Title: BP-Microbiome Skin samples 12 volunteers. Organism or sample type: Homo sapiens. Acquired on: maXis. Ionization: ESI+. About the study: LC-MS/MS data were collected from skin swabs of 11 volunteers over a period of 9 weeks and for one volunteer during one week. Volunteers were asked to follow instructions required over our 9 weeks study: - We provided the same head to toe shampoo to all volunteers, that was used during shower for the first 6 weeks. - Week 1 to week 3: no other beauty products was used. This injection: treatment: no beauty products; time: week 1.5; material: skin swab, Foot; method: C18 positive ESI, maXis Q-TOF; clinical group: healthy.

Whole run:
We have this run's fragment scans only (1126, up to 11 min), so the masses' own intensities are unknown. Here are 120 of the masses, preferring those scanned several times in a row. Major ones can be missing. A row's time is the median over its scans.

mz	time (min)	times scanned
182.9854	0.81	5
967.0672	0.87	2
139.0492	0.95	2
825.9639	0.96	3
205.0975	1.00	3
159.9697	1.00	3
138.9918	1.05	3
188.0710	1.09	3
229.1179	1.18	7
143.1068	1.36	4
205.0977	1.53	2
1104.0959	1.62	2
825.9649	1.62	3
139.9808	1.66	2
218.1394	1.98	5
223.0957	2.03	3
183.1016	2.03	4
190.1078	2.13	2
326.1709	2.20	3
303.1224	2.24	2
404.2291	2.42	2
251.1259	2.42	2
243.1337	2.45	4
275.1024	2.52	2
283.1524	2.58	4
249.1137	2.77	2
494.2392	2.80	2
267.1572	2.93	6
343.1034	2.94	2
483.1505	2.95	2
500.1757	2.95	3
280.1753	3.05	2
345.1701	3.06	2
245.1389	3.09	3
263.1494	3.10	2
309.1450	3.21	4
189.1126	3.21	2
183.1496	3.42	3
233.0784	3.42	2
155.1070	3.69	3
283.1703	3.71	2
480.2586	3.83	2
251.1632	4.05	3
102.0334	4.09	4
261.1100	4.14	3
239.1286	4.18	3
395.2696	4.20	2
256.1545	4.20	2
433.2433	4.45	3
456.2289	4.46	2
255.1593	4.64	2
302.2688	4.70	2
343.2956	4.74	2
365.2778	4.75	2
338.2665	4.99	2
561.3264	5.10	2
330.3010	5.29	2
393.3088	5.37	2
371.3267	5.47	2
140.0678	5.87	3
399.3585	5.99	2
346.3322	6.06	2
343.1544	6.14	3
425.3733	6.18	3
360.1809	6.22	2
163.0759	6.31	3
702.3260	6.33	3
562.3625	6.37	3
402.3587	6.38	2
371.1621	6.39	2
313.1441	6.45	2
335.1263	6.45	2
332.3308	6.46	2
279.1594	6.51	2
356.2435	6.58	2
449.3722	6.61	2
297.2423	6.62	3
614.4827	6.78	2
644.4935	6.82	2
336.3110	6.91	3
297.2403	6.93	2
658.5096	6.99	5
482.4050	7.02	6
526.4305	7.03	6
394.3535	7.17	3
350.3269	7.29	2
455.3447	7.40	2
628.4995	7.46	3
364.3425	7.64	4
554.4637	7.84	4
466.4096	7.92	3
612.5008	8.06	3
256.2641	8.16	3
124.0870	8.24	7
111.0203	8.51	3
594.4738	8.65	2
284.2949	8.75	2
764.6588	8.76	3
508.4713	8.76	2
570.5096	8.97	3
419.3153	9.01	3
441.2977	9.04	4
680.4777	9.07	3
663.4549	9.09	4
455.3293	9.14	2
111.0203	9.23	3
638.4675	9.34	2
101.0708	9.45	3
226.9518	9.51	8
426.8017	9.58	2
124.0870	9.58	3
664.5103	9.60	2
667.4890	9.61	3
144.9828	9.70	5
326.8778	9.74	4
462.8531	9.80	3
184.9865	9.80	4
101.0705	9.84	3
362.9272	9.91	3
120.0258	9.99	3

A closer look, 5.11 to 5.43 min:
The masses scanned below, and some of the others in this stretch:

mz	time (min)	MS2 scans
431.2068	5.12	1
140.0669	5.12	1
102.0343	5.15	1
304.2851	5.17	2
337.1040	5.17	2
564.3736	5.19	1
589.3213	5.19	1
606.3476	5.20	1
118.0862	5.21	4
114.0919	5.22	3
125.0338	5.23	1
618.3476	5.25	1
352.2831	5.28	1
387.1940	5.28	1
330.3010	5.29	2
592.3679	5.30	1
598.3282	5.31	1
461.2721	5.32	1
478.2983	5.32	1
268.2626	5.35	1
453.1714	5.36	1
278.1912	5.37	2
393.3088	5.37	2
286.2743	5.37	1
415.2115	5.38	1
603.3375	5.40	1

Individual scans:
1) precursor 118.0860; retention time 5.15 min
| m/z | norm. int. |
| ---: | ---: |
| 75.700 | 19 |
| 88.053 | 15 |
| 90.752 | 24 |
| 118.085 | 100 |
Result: Tentative composition C5H12NO2+. A better scan would help confirm this.

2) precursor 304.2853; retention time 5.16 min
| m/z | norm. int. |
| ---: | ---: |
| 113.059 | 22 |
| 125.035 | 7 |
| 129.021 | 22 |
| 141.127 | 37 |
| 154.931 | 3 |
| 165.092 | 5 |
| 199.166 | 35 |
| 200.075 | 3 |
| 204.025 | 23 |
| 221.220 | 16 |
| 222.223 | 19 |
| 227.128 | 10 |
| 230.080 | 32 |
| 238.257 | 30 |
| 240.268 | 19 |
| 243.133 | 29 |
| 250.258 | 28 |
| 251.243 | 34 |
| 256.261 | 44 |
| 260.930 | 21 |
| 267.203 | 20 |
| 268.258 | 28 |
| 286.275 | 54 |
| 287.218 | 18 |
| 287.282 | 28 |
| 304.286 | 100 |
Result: Tentative composition C17H38NO3+.

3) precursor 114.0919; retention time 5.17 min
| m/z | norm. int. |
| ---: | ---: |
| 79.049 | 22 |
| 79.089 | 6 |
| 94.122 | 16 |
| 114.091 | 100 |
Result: Tentative composition C6H12NO+. A better scan would help confirm this.

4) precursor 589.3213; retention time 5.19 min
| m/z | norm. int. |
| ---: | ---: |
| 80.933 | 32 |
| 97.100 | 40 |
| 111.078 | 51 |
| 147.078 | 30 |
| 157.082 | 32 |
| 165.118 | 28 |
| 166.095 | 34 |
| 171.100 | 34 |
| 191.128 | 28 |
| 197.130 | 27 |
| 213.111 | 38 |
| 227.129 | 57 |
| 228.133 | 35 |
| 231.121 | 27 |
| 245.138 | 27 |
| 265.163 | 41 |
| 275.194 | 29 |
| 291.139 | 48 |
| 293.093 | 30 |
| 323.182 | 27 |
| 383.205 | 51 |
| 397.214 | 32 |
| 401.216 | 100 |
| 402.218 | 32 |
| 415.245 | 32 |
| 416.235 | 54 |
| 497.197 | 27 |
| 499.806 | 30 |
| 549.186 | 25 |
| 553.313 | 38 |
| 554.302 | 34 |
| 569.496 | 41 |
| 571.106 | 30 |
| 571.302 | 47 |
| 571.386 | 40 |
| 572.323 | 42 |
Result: Tentative composition C29H49O12+. This ion alone may not settle the call. Some main peaks are unassigned, so the spectrum may be mixed.

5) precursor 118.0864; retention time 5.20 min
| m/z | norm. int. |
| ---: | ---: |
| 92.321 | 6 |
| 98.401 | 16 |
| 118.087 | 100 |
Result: Tentative composition C5H12NO2+. A better scan would help confirm this.

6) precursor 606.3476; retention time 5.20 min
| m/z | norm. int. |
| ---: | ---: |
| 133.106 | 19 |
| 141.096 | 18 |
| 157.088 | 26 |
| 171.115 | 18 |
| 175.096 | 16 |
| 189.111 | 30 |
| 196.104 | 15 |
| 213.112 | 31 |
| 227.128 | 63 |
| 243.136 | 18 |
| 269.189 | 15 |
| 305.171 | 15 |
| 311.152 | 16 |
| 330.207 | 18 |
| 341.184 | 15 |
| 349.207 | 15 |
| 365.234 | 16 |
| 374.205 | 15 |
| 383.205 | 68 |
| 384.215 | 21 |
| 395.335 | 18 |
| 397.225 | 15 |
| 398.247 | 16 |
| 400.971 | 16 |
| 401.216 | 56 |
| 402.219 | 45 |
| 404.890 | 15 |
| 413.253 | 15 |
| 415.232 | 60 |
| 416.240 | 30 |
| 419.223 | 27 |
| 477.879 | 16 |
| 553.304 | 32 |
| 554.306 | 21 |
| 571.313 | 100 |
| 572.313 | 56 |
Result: The ion is C29H52NO12+. Likely class: Glycerolipids. A better scan would help confirm this.
Annotated peaks: 571.313 = C29H47O11+ loss of H2O + NH3 | 553.304 = C29H45O10+ loss of 2 H2O + NH3 | 419.223 = C20H35O9+ | 415.232 = C21H35O8+ | 413.253 = C22H37O7+ | 401.216 = C20H33O8+ | 397.225 = C21H33O7+ | 383.205 = C20H31O7+ | 365.234 = C21H33O5+ | 330.207 = C20H28NO3+ | 269.189 = C19H25O+ | 243.136 = C16H19O2+ | 227.128 = C12H19O4+ | 213.112 = C11H17O4+ | 189.111 = C9H17O4+ | 175.096 = C8H15O4+ | 171.115 = C13H15+

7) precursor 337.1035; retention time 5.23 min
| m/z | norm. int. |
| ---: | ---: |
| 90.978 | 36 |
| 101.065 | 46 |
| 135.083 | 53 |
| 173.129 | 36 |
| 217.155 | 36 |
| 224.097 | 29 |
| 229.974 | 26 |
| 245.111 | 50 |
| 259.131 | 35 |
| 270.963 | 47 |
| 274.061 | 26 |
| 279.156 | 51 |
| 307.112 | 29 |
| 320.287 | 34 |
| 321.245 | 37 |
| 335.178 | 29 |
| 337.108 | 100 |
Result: Tentative composition C18H18NaO5+. This ion alone may not settle the call. Some main peaks are unassigned, so the spectrum may be mixed.

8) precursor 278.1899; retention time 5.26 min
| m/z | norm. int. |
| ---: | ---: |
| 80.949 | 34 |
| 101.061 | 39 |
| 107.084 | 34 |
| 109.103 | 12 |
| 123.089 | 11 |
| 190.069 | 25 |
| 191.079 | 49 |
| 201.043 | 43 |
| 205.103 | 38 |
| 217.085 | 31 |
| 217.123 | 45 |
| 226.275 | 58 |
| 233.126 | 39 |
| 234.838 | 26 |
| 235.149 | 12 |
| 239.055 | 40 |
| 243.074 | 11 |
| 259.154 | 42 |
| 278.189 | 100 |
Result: Tentative composition C20H24N+. A better scan would help confirm this. Some main peaks are unassigned, so the spectrum may be mixed.

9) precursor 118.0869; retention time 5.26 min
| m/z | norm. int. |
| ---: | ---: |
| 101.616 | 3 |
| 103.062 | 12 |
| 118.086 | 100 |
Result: Tentative composition C5H12NO2+. A better scan would help confirm this.

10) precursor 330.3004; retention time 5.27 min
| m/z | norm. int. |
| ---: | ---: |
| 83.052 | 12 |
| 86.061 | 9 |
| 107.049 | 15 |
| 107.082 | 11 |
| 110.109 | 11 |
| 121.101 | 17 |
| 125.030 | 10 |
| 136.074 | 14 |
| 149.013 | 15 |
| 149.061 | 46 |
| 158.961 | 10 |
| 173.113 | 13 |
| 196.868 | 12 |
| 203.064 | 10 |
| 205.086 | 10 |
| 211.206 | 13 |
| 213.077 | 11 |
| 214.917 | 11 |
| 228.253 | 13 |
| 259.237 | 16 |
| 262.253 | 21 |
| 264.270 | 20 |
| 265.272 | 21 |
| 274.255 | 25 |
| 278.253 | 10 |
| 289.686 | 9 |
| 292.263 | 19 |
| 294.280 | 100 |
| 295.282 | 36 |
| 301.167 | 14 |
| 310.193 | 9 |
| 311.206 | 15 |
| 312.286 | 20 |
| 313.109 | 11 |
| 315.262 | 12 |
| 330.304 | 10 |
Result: Tentative composition C19H40NO3+.

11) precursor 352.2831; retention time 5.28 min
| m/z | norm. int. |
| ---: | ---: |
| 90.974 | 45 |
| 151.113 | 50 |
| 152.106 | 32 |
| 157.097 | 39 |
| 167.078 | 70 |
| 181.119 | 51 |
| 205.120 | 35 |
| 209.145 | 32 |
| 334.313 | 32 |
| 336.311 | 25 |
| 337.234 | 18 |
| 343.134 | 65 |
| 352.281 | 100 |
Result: Tentative composition C19H39NNaO3+. This ion alone may not settle the call. Some main peaks are unassigned, so the spectrum may be mixed.

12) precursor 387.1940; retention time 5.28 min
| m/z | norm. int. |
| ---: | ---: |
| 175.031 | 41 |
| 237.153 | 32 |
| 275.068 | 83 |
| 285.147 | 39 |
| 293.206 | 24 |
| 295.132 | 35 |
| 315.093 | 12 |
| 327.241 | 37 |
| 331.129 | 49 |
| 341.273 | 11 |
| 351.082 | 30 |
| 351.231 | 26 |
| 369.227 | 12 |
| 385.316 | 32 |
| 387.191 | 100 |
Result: Tentative composition C21H27N2O5+. A better scan would help confirm this.

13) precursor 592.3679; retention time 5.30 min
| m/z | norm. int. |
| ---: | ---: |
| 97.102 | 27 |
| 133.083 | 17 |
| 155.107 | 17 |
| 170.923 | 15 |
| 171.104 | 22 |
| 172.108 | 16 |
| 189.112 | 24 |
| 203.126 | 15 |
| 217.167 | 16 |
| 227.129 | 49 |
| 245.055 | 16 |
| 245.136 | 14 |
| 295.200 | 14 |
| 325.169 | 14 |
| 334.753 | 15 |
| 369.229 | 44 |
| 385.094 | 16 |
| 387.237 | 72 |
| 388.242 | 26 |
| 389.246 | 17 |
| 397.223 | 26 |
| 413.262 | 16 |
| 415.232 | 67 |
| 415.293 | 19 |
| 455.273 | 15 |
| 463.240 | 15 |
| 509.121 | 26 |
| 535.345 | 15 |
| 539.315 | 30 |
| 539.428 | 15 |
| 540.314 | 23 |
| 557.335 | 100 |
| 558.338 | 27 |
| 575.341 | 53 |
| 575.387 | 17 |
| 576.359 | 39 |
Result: Tentative composition C29H54NO11+. This ion alone may not settle the call.
Annotated peaks: 575.341 = C29H51O11+ loss of NH3 | 557.335 = C29H49O10+ loss of H2O + NH3 | 540.314 = C28H46NO9+ | 535.345 = C27H51O10+ loss of C2H3NO | 415.232 = C21H35O8+ | 387.237 = C20H35O7+ | 369.229 = C20H33O6+ | 227.129 = C12H19O4+ | 203.126 = C10H19O4+ | 189.112 = C9H17O4+ | 155.107 = C9H15O2+ | 97.102 = C7H13+

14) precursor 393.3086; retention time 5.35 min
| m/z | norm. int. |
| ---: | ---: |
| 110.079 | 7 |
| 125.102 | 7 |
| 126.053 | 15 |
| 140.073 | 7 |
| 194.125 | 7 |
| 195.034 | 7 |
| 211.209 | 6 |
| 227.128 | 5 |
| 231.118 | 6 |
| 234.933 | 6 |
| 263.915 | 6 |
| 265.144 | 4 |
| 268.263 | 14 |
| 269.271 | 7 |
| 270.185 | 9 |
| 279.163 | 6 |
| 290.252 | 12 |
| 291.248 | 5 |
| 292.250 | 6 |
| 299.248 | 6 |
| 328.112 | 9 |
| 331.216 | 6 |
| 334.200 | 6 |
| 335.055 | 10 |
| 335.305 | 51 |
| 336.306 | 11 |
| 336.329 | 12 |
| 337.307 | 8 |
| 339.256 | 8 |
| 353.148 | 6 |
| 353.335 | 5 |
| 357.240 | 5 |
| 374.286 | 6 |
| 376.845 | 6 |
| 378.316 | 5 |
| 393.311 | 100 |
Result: Tentative composition C21H42N2NaO3+. This ion alone may not settle the call.

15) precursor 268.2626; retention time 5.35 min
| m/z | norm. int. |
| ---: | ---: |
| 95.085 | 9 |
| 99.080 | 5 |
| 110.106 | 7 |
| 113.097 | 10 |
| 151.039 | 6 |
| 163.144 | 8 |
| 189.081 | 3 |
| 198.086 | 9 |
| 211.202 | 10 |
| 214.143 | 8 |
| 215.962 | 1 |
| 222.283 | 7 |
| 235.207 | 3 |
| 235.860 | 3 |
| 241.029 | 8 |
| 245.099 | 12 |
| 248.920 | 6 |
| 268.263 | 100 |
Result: Tentative composition C17H34NO+. A better scan would help confirm this.

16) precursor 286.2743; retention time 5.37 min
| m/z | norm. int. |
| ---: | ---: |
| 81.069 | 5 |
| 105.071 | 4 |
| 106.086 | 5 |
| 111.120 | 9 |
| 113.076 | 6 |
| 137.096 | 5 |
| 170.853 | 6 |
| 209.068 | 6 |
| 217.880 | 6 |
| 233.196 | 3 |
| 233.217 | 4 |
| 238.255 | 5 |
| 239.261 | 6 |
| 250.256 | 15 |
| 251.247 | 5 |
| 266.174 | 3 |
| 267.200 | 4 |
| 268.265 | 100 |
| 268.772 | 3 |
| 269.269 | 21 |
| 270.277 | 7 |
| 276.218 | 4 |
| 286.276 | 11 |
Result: [M+H]+ of C17H35NO2; a weak lead is 1-aminoheptadec-3-ene-1,2-diol, CCCCCCCCCCCCCC=CC(O)C(N)O or something close to it.
Annotated peaks: 286.276 = precursor | 268.265 = C17H34NO+ loss of H2O | 238.255 = C16H32N+ loss of CH4O2 | 137.096 = C9H13O+ | 106.086 = C4H12NO2+ | 81.069 = C6H9+

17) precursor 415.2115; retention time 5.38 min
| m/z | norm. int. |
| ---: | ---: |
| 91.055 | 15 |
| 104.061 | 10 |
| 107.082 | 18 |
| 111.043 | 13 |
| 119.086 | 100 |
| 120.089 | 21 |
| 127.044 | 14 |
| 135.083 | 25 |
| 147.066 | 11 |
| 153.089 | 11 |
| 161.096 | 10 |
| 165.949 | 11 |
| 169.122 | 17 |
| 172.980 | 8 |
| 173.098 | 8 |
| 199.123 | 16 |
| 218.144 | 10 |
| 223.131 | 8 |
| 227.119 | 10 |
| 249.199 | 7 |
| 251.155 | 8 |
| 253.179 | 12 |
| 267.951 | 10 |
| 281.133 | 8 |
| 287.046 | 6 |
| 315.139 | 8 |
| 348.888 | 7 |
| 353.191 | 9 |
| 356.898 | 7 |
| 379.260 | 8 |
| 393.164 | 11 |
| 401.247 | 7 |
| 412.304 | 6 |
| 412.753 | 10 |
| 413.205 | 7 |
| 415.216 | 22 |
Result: C24H31O6+; most likely C24H30O6 as [M+H]+. No structure assigned. A better scan would help confirm this.
Annotated peaks: 415.216 = precursor | 315.139 = C22H19O2+ | 281.133 = C22H17+ | 253.179 = C15H25O3+ | 223.131 = C13H19O3+ | 169.122 = C10H17O2+ | 161.096 = C11H13O+ | 147.066 = C6H11O4+ | 119.086 = C9H11+ | 111.043 = C6H7O2+ | 91.055 = C7H7+

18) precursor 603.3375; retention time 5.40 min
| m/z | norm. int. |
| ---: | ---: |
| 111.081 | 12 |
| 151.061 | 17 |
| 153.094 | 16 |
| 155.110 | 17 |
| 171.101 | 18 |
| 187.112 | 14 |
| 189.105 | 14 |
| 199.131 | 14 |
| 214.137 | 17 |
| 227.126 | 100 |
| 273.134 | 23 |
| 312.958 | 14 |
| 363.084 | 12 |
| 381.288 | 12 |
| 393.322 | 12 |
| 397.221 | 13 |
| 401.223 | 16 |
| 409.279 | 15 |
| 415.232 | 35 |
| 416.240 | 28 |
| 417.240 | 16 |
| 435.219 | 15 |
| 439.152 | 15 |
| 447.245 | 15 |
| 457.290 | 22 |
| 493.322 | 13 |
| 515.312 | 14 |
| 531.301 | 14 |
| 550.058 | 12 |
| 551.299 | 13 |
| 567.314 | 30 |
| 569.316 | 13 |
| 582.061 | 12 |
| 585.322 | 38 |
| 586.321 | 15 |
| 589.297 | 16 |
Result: Tentative composition C30H51O12+. A better scan would help confirm this.
Annotated peaks: 585.322 = C30H49O11+ loss of H2O | 567.314 = C30H47O10+ loss of 2 H2O | 457.290 = C28H41O5+ | 447.245 = C18H39O12+ | 435.219 = C20H35O10+ | 415.232 = C21H35O8+ | 409.279 = C20H41O8+ | 397.221 = C21H33O7+ | 393.322 = C21H45O6+ | 273.134 = C13H21O6+ | 227.126 = C12H19O4+ | 199.131 = C11H19O3+ | 187.112 = C13H15O+ | 171.101 = C9H15O3+ | 151.061 = C5H11O5+ | 111.081 = C7H11O+

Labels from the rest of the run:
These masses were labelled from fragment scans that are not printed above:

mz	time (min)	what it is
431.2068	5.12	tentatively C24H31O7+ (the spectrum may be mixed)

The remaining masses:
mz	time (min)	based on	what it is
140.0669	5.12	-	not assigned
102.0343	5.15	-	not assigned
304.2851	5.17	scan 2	tentatively C17H38NO3+
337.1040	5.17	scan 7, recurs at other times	tentatively C18H18NaO5+ (the spectrum may be mixed) (perhaps background, or a peak's tail)
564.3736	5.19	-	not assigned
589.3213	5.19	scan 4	tentatively C29H49O12+ (the spectrum may be mixed)
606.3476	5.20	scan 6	probably C29H52NO12+
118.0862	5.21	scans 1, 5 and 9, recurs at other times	tentatively C5H12NO2+ (perhaps background, or a peak's tail)
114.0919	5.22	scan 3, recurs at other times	tentatively C6H12NO+ (perhaps background, or a peak's tail)
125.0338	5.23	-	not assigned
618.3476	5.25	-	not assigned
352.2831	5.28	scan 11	tentatively C19H39NNaO3+ (the spectrum may be mixed)
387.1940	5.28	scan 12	tentatively C21H27N2O5+
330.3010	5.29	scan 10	tentatively C19H40NO3+
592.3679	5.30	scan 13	tentatively C29H54NO11+
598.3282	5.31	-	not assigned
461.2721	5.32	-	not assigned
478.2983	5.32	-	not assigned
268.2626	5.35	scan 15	tentatively C17H34NO+
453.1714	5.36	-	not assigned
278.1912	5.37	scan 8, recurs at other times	tentatively C20H24N+ (the spectrum may be mixed) (perhaps background, or a peak's tail)
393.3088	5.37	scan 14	tentatively C21H42N2NaO3+
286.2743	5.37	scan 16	tentatively 1-aminoheptadec-3-ene-1,2-diol or an isomer, C17H35NO2 [M+H]+
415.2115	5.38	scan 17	probably C24H30O6 [M+H]+
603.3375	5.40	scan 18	tentatively C30H51O12+